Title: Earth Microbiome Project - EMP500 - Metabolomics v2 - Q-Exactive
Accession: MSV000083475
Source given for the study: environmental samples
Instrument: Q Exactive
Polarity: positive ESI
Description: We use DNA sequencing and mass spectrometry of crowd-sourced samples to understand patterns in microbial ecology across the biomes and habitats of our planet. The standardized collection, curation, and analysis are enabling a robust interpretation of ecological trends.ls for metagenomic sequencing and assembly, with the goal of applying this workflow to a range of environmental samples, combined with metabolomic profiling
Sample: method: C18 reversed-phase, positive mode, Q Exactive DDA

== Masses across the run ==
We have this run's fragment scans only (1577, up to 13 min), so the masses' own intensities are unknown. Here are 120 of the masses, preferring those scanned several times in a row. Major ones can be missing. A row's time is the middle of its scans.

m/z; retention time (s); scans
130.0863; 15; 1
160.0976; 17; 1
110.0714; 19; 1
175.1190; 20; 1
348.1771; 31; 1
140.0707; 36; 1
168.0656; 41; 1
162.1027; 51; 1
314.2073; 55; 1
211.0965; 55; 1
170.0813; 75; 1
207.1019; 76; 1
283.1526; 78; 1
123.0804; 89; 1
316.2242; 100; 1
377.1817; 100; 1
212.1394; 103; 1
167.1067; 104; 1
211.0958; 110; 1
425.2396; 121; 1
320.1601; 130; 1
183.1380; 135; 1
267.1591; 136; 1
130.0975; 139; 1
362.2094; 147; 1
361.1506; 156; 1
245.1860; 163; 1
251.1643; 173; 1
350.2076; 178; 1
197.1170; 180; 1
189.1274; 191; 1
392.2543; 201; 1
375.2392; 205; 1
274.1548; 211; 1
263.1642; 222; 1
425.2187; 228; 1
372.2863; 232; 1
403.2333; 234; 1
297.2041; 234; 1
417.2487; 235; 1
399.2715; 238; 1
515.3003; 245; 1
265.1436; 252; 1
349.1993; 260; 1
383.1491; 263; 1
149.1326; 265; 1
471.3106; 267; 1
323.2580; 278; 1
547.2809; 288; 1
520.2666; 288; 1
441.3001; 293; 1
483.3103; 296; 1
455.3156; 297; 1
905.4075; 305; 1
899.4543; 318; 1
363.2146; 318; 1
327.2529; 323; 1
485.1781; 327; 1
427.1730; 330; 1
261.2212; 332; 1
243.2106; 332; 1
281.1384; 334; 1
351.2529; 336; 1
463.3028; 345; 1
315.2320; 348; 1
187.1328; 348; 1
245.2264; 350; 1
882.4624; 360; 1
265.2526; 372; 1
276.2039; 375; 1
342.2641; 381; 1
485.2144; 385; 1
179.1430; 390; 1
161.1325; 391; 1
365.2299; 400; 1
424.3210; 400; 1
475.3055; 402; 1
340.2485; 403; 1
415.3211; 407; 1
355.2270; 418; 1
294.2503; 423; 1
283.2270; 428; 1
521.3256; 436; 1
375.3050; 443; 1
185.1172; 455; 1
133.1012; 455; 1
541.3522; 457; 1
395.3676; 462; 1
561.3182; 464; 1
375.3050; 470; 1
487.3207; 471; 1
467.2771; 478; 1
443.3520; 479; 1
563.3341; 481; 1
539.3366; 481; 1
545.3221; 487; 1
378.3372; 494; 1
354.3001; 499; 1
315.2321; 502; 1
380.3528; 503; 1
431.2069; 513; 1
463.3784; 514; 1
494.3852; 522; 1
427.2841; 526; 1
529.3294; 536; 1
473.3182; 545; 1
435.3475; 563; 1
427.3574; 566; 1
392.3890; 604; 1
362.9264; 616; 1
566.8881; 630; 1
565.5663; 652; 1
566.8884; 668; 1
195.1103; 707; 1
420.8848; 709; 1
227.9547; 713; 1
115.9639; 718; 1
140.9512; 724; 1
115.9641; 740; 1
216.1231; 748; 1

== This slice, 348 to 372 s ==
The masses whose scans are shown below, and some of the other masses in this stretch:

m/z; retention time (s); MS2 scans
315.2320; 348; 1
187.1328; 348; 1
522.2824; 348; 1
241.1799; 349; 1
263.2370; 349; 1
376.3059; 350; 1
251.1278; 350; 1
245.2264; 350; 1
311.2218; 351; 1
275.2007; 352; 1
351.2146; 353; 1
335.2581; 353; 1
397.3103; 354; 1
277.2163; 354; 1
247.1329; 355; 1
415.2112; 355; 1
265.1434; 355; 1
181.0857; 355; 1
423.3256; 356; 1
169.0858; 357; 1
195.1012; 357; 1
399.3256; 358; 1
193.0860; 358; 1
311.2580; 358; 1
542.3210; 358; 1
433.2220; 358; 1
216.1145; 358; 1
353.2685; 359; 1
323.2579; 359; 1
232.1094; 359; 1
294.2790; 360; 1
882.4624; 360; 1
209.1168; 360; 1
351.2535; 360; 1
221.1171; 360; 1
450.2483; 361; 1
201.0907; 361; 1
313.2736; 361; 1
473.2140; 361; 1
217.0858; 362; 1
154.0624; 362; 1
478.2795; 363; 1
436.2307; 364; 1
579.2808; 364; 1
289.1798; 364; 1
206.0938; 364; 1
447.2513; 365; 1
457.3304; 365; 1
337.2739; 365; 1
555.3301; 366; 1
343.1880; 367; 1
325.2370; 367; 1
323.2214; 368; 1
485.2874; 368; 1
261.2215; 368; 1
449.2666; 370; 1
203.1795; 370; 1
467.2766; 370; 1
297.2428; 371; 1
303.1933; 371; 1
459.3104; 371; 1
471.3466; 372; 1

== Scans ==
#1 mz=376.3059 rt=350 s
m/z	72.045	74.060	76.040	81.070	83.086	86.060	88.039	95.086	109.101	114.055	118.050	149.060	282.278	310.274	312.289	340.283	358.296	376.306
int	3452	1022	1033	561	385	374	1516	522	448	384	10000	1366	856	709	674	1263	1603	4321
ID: Ion formula C20H42NO5+; adduct and structure open. Likely class: Carboxylic acids and derivatives.
Annotated peaks: 72.045: C3H6NO+; 74.060: C3H8NO+; 76.040: C2H6NO2+; 81.070: C6H9+; 88.039: C3H6NO2+; 95.086: C7H11+; 109.101: C8H13+; 118.050: C4H8NO3+; 149.060: C9H9O2+; 282.278: C18H36NO+ (loss of C2H6O4); 310.274: C19H36NO2+; 312.289: C19H38NO2+ (loss of CH2O2 + H2O); 358.296: C20H40NO4+ (loss of H2O); 376.306: C20H42NO5+ (precursor)

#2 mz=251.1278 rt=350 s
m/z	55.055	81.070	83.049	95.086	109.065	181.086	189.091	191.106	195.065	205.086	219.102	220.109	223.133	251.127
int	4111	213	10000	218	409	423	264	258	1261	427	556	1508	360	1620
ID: Ion formula C14H19O4+; adduct and structure open.
Annotated peaks: 55.055: C4H7+; 83.049: C5H7O+; 109.065: C7H9O+; 181.086: C10H13O3+ (loss of C4H6O); 195.065: C10H11O4+ (loss of C4H8); 205.086: C12H13O3+ (loss of C2H6O); 219.102: C13H15O3+ (loss of CH4O); 220.109: C13H16O3+•; 251.127: C14H19O4+ (precursor)

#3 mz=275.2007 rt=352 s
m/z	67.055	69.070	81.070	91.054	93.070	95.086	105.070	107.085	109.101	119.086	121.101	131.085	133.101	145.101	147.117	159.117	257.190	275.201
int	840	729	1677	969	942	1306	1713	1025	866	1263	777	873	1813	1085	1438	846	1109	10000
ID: Ion formula C18H27O2+; adduct and structure open. Likely class: Fatty Acyls.
Annotated peaks: 67.055: C5H7+; 69.070: C5H9+; 81.070: C6H9+; 91.054: C7H7+; 93.070: C7H9+; 95.086: C7H11+; 105.070: C8H9+; 107.085: C8H11+; 109.101: C8H13+; 119.086: C9H11+; 131.085: C10H11+; 145.101: C11H13+; 147.117: C11H15+; 159.117: C12H15+; 257.190: C18H25O+ (loss of H2O); 275.201: C18H27O2+ (precursor)

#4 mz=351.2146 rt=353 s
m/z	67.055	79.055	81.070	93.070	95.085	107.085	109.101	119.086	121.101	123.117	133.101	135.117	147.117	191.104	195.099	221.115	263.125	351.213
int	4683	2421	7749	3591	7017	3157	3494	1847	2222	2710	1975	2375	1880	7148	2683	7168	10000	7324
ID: Ion formula C18H32NaO5+; adduct and structure open. Another ion of the same compound would help confirm this.
Annotated peaks: 67.055: C5H7+; 79.055: C6H7+; 81.070: C6H9+; 93.070: C7H9+; 95.085: C7H11+; 107.085: C8H11+; 109.101: C8H13+; 119.086: C9H11+; 123.117: C9H15+; 147.117: C11H15+; 191.104: C10H16NaO2+; 195.099: C9H16NaO3+; 221.115: C11H18NaO3+; 263.125: C13H20NaO4+ (loss of C5H12O); 351.213: C18H32NaO5+ (precursor)

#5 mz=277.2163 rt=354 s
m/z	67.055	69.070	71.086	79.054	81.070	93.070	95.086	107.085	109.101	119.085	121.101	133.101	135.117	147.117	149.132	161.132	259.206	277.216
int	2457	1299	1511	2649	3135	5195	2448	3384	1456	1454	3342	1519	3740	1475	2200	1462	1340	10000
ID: Ion formula C18H29O2+; adduct and structure open.
Annotated peaks: 67.055: C5H7+; 69.070: C5H9+; 71.086: C5H11+; 79.054: C6H7+; 81.070: C6H9+; 93.070: C7H9+; 95.086: C7H11+; 107.085: C8H11+; 109.101: C8H13+; 119.085: C9H11+; 147.117: C11H15+; 149.132: C11H17+; 161.132: C12H17+; 259.206: C18H27O+ (loss of H2O); 277.216: C18H29O2+ (precursor)

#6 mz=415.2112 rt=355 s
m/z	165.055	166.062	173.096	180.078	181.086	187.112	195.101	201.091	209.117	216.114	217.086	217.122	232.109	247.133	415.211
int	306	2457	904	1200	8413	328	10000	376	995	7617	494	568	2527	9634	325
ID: Putatively 3,4-dimethyl-2,5-bis(3,4,5-trimethoxyphenyl)oxolane (C24H32O7, [M+H-H2O]+): COc1cc(C2OC(c3cc(OC)c(OC)c(OC)c3)C(C)C2C)cc(OC)c1OC.
Annotated peaks: 165.055: C9H9O3+; 166.062: C9H10O3+•; 173.096: C12H13O+; 180.078: C10H12O3+•; 181.086: C10H13O3+; 195.101: C11H15O3+; 201.091: C13H13O2+; 209.117: C12H17O3+; 216.114: C14H16O2+•; 217.086: C13H13O3+; 217.122: C14H17O2+; 232.109: C14H16O3+•; 247.133: C15H19O3+; 415.211: C24H31O6+ (precursor)

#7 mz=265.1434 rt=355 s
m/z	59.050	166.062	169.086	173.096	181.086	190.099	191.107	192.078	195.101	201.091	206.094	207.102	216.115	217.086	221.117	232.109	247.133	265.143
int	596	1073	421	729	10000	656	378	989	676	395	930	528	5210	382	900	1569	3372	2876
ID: Ion formula C15H21O4+; adduct and structure open.
Annotated peaks: 59.050: C3H7O+; 166.062: C9H10O3+•; 169.086: C9H13O3+ (loss of C6H8O); 173.096: C12H13O+ (loss of C3H8O3); 181.086: C10H13O3+ (loss of C5H8O); 195.101: C11H15O3+ (loss of C4H6O); 207.102: C12H15O3+ (loss of C3H6O); 216.115: C14H16O2+•; 221.117: C13H17O3+ (loss of C2H4O); 232.109: C14H16O3+•; 247.133: C15H19O3+ (loss of H2O); 265.143: C15H21O4+ (precursor)

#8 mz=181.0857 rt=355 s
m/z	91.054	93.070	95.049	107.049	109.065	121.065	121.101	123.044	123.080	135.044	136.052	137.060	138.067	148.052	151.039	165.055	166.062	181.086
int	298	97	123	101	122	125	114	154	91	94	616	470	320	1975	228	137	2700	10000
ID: Ion formula C10H13O3+; adduct and structure open.
Annotated peaks: 91.054: C7H7+ (loss of C3H6O3); 95.049: C6H7O+ (loss of C4H6O2); 109.065: C7H9O+ (loss of C3H4O2); 121.065: C8H9O+ (loss of C2H4O2); 123.044: C7H7O2+ (loss of C3H6O); 136.052: C8H8O2+•; 137.060: C8H9O2+ (loss of C2H4O); 138.067: C8H10O2+•; 148.052: C9H8O2+•; 151.039: C8H7O3+ (loss of C2H6); 165.055: C9H9O3+ (loss of CH4); 166.062: C9H10O3+•; 181.086: C10H13O3+ (precursor)
Ranked candidates for C10H14O4 [M+H-H2O]+: 3,4,5-Trimethoxybenzyl alcohol, COc1cc(CO)cc(OC)c1OC, p=0.27; (2,3,4-trimethoxyphenyl)methanol, COc1ccc(CO)c(OC)c1OC, p=0.03; not listed, p=0.70

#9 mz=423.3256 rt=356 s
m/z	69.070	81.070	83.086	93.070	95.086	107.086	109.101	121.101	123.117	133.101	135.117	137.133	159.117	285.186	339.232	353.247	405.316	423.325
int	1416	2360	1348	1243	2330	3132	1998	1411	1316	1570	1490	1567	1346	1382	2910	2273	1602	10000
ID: Ion formula C29H43O2+; adduct and structure open.
Annotated peaks: 69.070: C5H9+; 81.070: C6H9+; 83.086: C6H11+; 93.070: C7H9+; 95.086: C7H11+; 107.086: C8H11+; 109.101: C8H13+; 123.117: C9H15+; 137.133: C10H17+; 159.117: C12H15+; 285.186: C19H25O2+; 339.232: C23H31O2+ (loss of C6H12); 353.247: C24H33O2+ (loss of C5H10); 405.316: C29H41O+ (loss of H2O); 423.325: C29H43O2+ (precursor)

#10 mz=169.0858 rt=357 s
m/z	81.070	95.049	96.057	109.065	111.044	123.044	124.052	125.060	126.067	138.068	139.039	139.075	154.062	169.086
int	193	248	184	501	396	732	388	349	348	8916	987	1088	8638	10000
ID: Ion formula C9H13O3+; adduct and structure open. Likely class: Benzene and substituted derivatives.
Annotated peaks: 109.065: C7H9O+ (loss of C2H4O2); 111.044: C6H7O2+ (loss of C3H6O); 123.044: C7H7O2+ (loss of C2H6O); 138.068: C8H10O2+•; 139.039: C7H7O3+ (loss of C2H6); 139.075: C8H11O2+ (loss of CH2O); 154.062: C8H10O3+•; 169.086: C9H13O3+ (precursor)

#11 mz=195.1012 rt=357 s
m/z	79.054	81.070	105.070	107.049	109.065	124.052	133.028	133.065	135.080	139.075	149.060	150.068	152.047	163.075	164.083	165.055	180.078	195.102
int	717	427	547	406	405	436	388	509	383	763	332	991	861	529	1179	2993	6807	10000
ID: Ion formula C11H15O3+; adduct and structure open.
Annotated peaks: 79.054: C6H7+; 81.070: C6H9+; 105.070: C8H9+ (loss of C3H6O3); 107.049: C7H7O+ (loss of C4H8O2); 109.065: C7H9O+ (loss of C4H6O2); 133.028: C8H5O2+; 133.065: C9H9O+ (loss of C2H6O2); 135.080: C9H11O+ (loss of C2H4O2); 139.075: C8H11O2+ (loss of C3H4O); 149.060: C9H9O2+ (loss of C2H6O); 150.068: C9H10O2+•; 152.047: C8H8O3+•; 163.075: C10H11O2+ (loss of CH4O); 164.083: C10H12O2+•; 165.055: C9H9O3+ (loss of C2H6); 180.078: C10H12O3+•; 195.102: C11H15O3+ (precursor)

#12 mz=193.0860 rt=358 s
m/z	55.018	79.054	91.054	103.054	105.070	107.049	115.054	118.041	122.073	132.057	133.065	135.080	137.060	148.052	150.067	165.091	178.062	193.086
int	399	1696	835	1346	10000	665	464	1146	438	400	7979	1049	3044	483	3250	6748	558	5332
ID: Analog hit: 1-acetyl-2,4-dimethoxybenzene | COc1ccc(C(C)=O)c(OC)c1 | [M+H-H2O]+ | delta +30.0106 | +CH2O. That gives C11H13O3+. The scaffold is a hypothesis.
Annotated peaks: 55.018: C3H3O+; 79.054: C6H7+; 91.054: C7H7+; 103.054: C8H7+ (loss of C3H6O3); 105.070: C8H9+ (loss of C3H4O3); 107.049: C7H7O+ (loss of C4H6O2); 115.054: C9H7+ (loss of C2H6O3); 118.041: C8H6O+•; 133.065: C9H9O+ (loss of C2H4O2); 135.080: C9H11O+ (loss of C2H2O2); 137.060: C8H9O2+ (loss of C3H4O); 150.067: C9H10O2+•; 165.091: C10H13O2+ (loss of CO); 193.086: C11H13O3+ (precursor)

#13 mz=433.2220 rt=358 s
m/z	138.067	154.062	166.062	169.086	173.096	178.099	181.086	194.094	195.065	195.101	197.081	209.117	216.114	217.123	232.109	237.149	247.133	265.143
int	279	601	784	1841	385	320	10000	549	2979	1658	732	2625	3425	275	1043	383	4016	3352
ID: Elutes with scan 6, and the two masses fit one molecule, C24H32O7, as [M+H-H2O]+ there and [M+H]+ here. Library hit: 3,4-dimethyl-2,5-bis(3,4,5-trimethoxyphenyl)oxolane; C24H32O7; [M+H]+; COc1cc(C2OC(c3cc(OC)c(OC)c(OC)c3)C(C)C2C)cc(OC)c1OC. Isomers are not excluded.
Annotated peaks: 169.086: C9H13O3+; 173.096: C12H13O+; 181.086: C10H13O3+; 195.065: C10H11O4+; 195.101: C11H15O3+; 197.081: C10H13O4+; 209.117: C12H17O3+; 216.114: C14H16O2+•; 217.123: C14H17O2+; 232.109: C14H16O3+•; 237.149: C14H21O3+; 247.133: C15H19O3+; 265.143: C15H21O4+

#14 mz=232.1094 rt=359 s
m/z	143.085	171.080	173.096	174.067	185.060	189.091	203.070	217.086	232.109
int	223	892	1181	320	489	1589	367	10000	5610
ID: Likely calcium adduct ion: CaC8H20N2O3+.

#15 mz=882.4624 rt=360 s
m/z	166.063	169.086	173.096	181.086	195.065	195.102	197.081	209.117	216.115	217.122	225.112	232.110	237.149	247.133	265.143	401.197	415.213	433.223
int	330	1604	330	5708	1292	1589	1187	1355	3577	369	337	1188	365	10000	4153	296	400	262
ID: Appears at about the same time as scan 6, and the two masses fit one molecule, C24H32O7, as [M+H-H2O]+ there and [2M+NH4]+ here. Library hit: 3,4-dimethyl-2,5-bis(3,4,5-trimethoxyphenyl)oxolane; C24H32O7; [2M+NH4]+; COc1cc(C2OC(c3cc(OC)c(OC)c(OC)c3)C(C)C2C)cc(OC)c1OC.
Annotated peaks: 169.086: C9H13O3+; 173.096: C12H13O+; 181.086: C10H13O3+; 195.065: C10H11O4+; 195.102: C11H15O3+; 197.081: C10H13O4+; 209.117: C12H17O3+; 216.115: C14H16O2+•; 217.122: C14H17O2+; 225.112: C12H17O4+; 232.110: C14H16O3+•; 237.149: C14H21O3+; 247.133: C15H19O3+; 265.143: C15H21O4+; 401.197: C23H29O6+; 415.213: C24H31O6+; 433.223: C24H33O7+

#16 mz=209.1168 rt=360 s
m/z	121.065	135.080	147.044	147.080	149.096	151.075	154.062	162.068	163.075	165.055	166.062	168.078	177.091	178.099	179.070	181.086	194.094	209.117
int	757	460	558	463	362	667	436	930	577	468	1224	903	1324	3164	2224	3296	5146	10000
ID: Ion formula C12H17O3+; adduct and structure open.
Annotated peaks: 121.065: C8H9O+ (loss of C4H8O2); 135.080: C9H11O+ (loss of C3H6O2); 147.044: C9H7O2+; 147.080: C10H11O+ (loss of C2H6O2); 149.096: C10H13O+ (loss of C2H4O2); 151.075: C9H11O2+ (loss of C3H6O); 162.068: C10H10O2+•; 163.075: C10H11O2+ (loss of C2H6O); 165.055: C9H9O3+ (loss of C3H8); 166.062: C9H10O3+•; 168.078: C9H12O3+•; 177.091: C11H13O2+ (loss of CH4O); 178.099: C11H14O2+•; 179.070: C10H11O3+ (loss of C2H6); 181.086: C10H13O3+ (loss of C2H4); 194.094: C11H14O3+•; 209.117: C12H17O3+ (precursor)
Ranked candidates: alpha-Asarone, CC=Cc1cc(OC)c(OC)cc1OC as [M+H]+, p=0.06; Isoelemicin, CC=Cc1cc(OC)c(OC)c(OC)c1 as [M+H]+, p=0.06; 1-(3,4,5-trimethoxyphenyl)propan-2-ol, COc1cc(CC(C)O)cc(OC)c1OC as [M+H-H2O]+ (in silico), p=0.03; not listed, p=0.85

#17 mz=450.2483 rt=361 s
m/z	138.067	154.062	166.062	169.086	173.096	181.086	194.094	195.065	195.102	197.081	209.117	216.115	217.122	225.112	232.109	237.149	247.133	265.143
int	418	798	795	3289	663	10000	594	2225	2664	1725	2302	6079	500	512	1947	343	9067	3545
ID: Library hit: 3,4-dimethyl-2,5-bis(3,4,5-trimethoxyphenyl)oxolane; C24H32O7; [M+NH4]+; COc1cc(C2OC(c3cc(OC)c(OC)c(OC)c3)C(C)C2C)cc(OC)c1OC. Stereochemistry is not determined.
Annotated peaks: 169.086: C9H13O3+; 173.096: C12H13O+; 181.086: C10H13O3+; 195.065: C10H11O4+; 195.102: C11H15O3+; 197.081: C10H13O4+; 209.117: C12H17O3+; 216.115: C14H16O2+•; 217.122: C14H17O2+; 225.112: C12H17O4+; 232.109: C14H16O3+•; 237.149: C14H21O3+; 247.133: C15H19O3+; 265.143: C15H21O4+

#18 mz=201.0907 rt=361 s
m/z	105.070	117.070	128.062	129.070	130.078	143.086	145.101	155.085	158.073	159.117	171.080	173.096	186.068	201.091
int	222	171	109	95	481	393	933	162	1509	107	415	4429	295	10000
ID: Ion formula C13H13O2+; adduct and structure open.
Annotated peaks: 105.070: C8H9+ (loss of C5H4O2); 130.078: C10H10+•; 143.086: C11H11+ (loss of C2H2O2); 145.101: C11H13+ (loss of C2O2); 158.073: C11H10O+•; 171.080: C12H11O+ (loss of CH2O); 173.096: C12H13O+ (loss of CO); 201.091: C13H13O2+ (precursor)

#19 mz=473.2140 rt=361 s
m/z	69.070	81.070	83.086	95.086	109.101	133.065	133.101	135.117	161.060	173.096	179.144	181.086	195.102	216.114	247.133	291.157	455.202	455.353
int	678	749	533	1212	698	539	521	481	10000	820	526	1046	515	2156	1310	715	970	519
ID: Ion formula probably C24H34NaO8+. Another ion of the same compound would help confirm this.
Annotated peaks: 69.070: C5H9+; 81.070: C6H9+; 83.086: C6H11+; 95.086: C7H11+; 109.101: C8H13+; 133.065: C9H9O+; 161.060: C10H9O2+; 173.096: C12H13O+; 179.144: C12H19O+; 181.086: C10H13O3+; 195.102: C11H15O3+; 216.114: C14H16O2+•; 247.133: C15H19O3+; 291.157: C15H24NaO4+

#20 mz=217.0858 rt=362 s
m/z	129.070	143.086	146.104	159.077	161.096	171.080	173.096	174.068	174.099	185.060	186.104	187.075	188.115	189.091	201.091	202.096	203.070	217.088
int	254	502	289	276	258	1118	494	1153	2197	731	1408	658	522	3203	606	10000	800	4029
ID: Ion formula probably C13H13O3+.

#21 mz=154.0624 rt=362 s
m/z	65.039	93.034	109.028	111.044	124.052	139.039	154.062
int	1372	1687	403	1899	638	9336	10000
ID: Fragments with one fitting formula: 139.039 C7H7O3+, 111.044 C6H7O2+, 93.034 C6H5O+, 65.039 C5H5+. Formula candidates: C4H13NO3P+, score 0.26. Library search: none.

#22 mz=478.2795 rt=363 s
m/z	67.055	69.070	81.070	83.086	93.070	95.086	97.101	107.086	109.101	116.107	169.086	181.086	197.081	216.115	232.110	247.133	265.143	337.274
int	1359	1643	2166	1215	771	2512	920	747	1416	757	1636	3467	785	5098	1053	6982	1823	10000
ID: Ion formula probably C26H40NO7+.
Annotated peaks: 67.055: C5H7+; 69.070: C5H9+; 81.070: C6H9+; 83.086: C6H11+; 93.070: C7H9+; 95.086: C7H11+; 97.101: C7H13+; 107.086: C8H11+; 109.101: C8H13+; 116.107: C6H14NO+; 169.086: C9H13O3+; 181.086: C10H13O3+; 197.081: C10H13O4+; 216.115: C14H16O2+•; 232.110: C14H16O3+•; 247.133: C15H19O3+; 265.143: C15H21O4+; 337.274: C21H37O3+

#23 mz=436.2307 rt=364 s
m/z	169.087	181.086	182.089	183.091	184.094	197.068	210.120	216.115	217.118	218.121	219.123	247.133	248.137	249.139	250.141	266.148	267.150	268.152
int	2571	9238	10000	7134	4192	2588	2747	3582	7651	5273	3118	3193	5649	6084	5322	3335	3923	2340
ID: No formula scored well. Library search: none.

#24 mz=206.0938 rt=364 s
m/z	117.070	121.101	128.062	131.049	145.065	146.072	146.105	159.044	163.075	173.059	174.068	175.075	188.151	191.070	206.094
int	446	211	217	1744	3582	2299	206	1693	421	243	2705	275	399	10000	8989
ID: Mass differences fit CH4O to 174.068, C2H4O2 to 146.072. No formula scored well. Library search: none.

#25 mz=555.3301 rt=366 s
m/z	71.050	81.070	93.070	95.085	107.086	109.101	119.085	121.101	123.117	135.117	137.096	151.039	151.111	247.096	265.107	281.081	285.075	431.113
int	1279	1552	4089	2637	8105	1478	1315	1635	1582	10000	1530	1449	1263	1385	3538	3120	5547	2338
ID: Fragments with one fitting formula: 151.111 C10H15O+, 137.096 C9H13O+, 123.117 C9H15+, 119.085 C9H11+, 109.101 C8H13+, 107.086 C8H11+, 95.085 C7H11+, 93.070 C7H9+, 81.070 C6H9+, 71.050 C4H7O+. Formula candidates: C33H47O7+, score 0.17. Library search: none.

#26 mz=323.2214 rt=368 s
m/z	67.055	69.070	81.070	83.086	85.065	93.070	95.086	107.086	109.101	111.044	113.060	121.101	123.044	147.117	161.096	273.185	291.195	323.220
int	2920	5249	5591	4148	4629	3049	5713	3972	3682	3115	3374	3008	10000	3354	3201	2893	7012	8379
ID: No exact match. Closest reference: FA 18:3;O ([M+H]+ 295.2268), shifted by +27.9949 (+CO). Likely C19H30O4, observed as [M+H]+. The formula is firmer than the structure.
Annotated peaks: 67.055: C5H7+; 69.070: C5H9+; 81.070: C6H9+; 83.086: C6H11+; 85.065: C5H9O+; 93.070: C7H9+; 95.086: C7H11+; 107.086: C8H11+; 109.101: C8H13+; 111.044: C6H7O2+; 123.044: C7H7O2+; 147.117: C11H15+; 161.096: C11H13O+; 323.220: C19H31O4+ (precursor)

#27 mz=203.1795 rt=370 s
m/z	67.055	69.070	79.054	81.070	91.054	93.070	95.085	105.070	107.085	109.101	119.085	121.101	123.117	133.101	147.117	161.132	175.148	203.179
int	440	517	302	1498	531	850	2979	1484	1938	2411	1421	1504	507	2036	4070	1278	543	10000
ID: Ion formula C15H23+; adduct and structure open.
Annotated peaks: 67.055: C5H7+; 69.070: C5H9+; 79.054: C6H7+; 81.070: C6H9+; 91.054: C7H7+; 93.070: C7H9+; 95.085: C7H11+; 105.070: C8H9+ (loss of C7H14); 107.085: C8H11+ (loss of C7H12); 109.101: C8H13+ (loss of C7H10); 119.085: C9H11+ (loss of C6H12); 123.117: C9H15+ (loss of C6H8); 147.117: C11H15+ (loss of C4H8); 161.132: C12H17+ (loss of C3H6); 175.148: C13H19+ (loss of C2H4); 203.179: C15H23+ (precursor)

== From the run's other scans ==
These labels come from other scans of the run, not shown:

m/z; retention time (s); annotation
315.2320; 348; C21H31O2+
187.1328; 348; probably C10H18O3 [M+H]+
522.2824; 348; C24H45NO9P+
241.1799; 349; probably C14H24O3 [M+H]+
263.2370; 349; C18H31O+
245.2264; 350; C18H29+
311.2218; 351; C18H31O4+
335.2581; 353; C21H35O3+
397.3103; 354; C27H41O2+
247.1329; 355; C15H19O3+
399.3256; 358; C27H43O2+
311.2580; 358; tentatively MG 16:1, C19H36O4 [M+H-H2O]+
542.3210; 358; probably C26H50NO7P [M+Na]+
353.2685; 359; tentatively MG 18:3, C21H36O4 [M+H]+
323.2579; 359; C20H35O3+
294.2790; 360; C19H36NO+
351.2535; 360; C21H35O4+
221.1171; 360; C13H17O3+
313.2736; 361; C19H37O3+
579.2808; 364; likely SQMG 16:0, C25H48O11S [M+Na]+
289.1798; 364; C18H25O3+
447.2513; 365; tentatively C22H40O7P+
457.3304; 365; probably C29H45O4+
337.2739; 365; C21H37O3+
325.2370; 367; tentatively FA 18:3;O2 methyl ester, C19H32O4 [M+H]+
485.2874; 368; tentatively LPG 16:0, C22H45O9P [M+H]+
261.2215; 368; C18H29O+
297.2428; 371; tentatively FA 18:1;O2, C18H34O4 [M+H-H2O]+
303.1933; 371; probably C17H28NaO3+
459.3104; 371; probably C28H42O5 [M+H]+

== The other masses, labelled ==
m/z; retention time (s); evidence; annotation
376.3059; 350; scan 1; C20H42NO5+
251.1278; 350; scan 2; C14H19O4+
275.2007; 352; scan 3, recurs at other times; C18H27O2+ (perhaps background, or a peak's tail)
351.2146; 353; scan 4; probably C18H32NaO5+
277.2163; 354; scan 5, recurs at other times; C18H29O2+ (perhaps background, or a peak's tail)
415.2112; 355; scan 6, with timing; probably [M+H-H2O]+ of the molecule that gives 433.2220 (C24H32O7)
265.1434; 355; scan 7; C15H21O4+
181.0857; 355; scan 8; C10H13O3+
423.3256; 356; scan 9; C29H43O2+
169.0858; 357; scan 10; C9H13O3+
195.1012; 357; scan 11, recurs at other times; C11H15O3+ (perhaps background, or a peak's tail)
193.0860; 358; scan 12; C11H13O3+
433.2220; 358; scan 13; putatively 3,4-dimethyl-2,5-bis(3,4,5-trimethoxyphenyl)oxolane, C24H32O7 [M+H]+
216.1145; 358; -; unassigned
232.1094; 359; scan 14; probably a calcium adduct ion
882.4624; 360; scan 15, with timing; probably [2M+NH4]+ of the molecule that gives 433.2220 (C24H32O7)
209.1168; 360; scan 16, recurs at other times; C12H17O3+ (perhaps background, or a peak's tail)
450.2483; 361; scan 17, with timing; probably [M+NH4]+ of the molecule that gives 433.2220 (C24H32O7)
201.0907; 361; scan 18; C13H13O2+
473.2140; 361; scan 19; tentatively C24H34NaO8+
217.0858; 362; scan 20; tentatively C13H13O3+
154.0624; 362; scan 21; unassigned
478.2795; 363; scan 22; tentatively C26H40NO7+
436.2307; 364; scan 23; unassigned
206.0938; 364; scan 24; unassigned
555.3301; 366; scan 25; unassigned
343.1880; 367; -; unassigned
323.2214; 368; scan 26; probably C19H30O4 [M+H]+
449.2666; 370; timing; probably [M+H-2H2O]+ of the molecule that gives 485.2874 (tentatively LPG 16:0)
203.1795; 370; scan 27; C15H23+
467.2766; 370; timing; probably [M+H-H2O]+ of the molecule that gives 485.2874 (tentatively LPG 16:0)
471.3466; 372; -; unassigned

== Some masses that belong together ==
- At 358 s, 4 masses probably come from one molecule, putatively 3,4-dimethyl-2,5-bis(3,4,5-trimethoxyphenyl)oxolane (C24H32O7): 433.2220 [M+H]+, 450.2483 [M+NH4]+, 415.2112 [M+H-H2O]+ and 882.4624 [2M+NH4]+.
- At 368 s, 3 masses probably come from one molecule, tentatively LPG 16:0 (C22H45O9P): 485.2874 [M+H]+, 467.2766 [M+H-H2O]+ and 449.2666 [M+H-2H2O]+.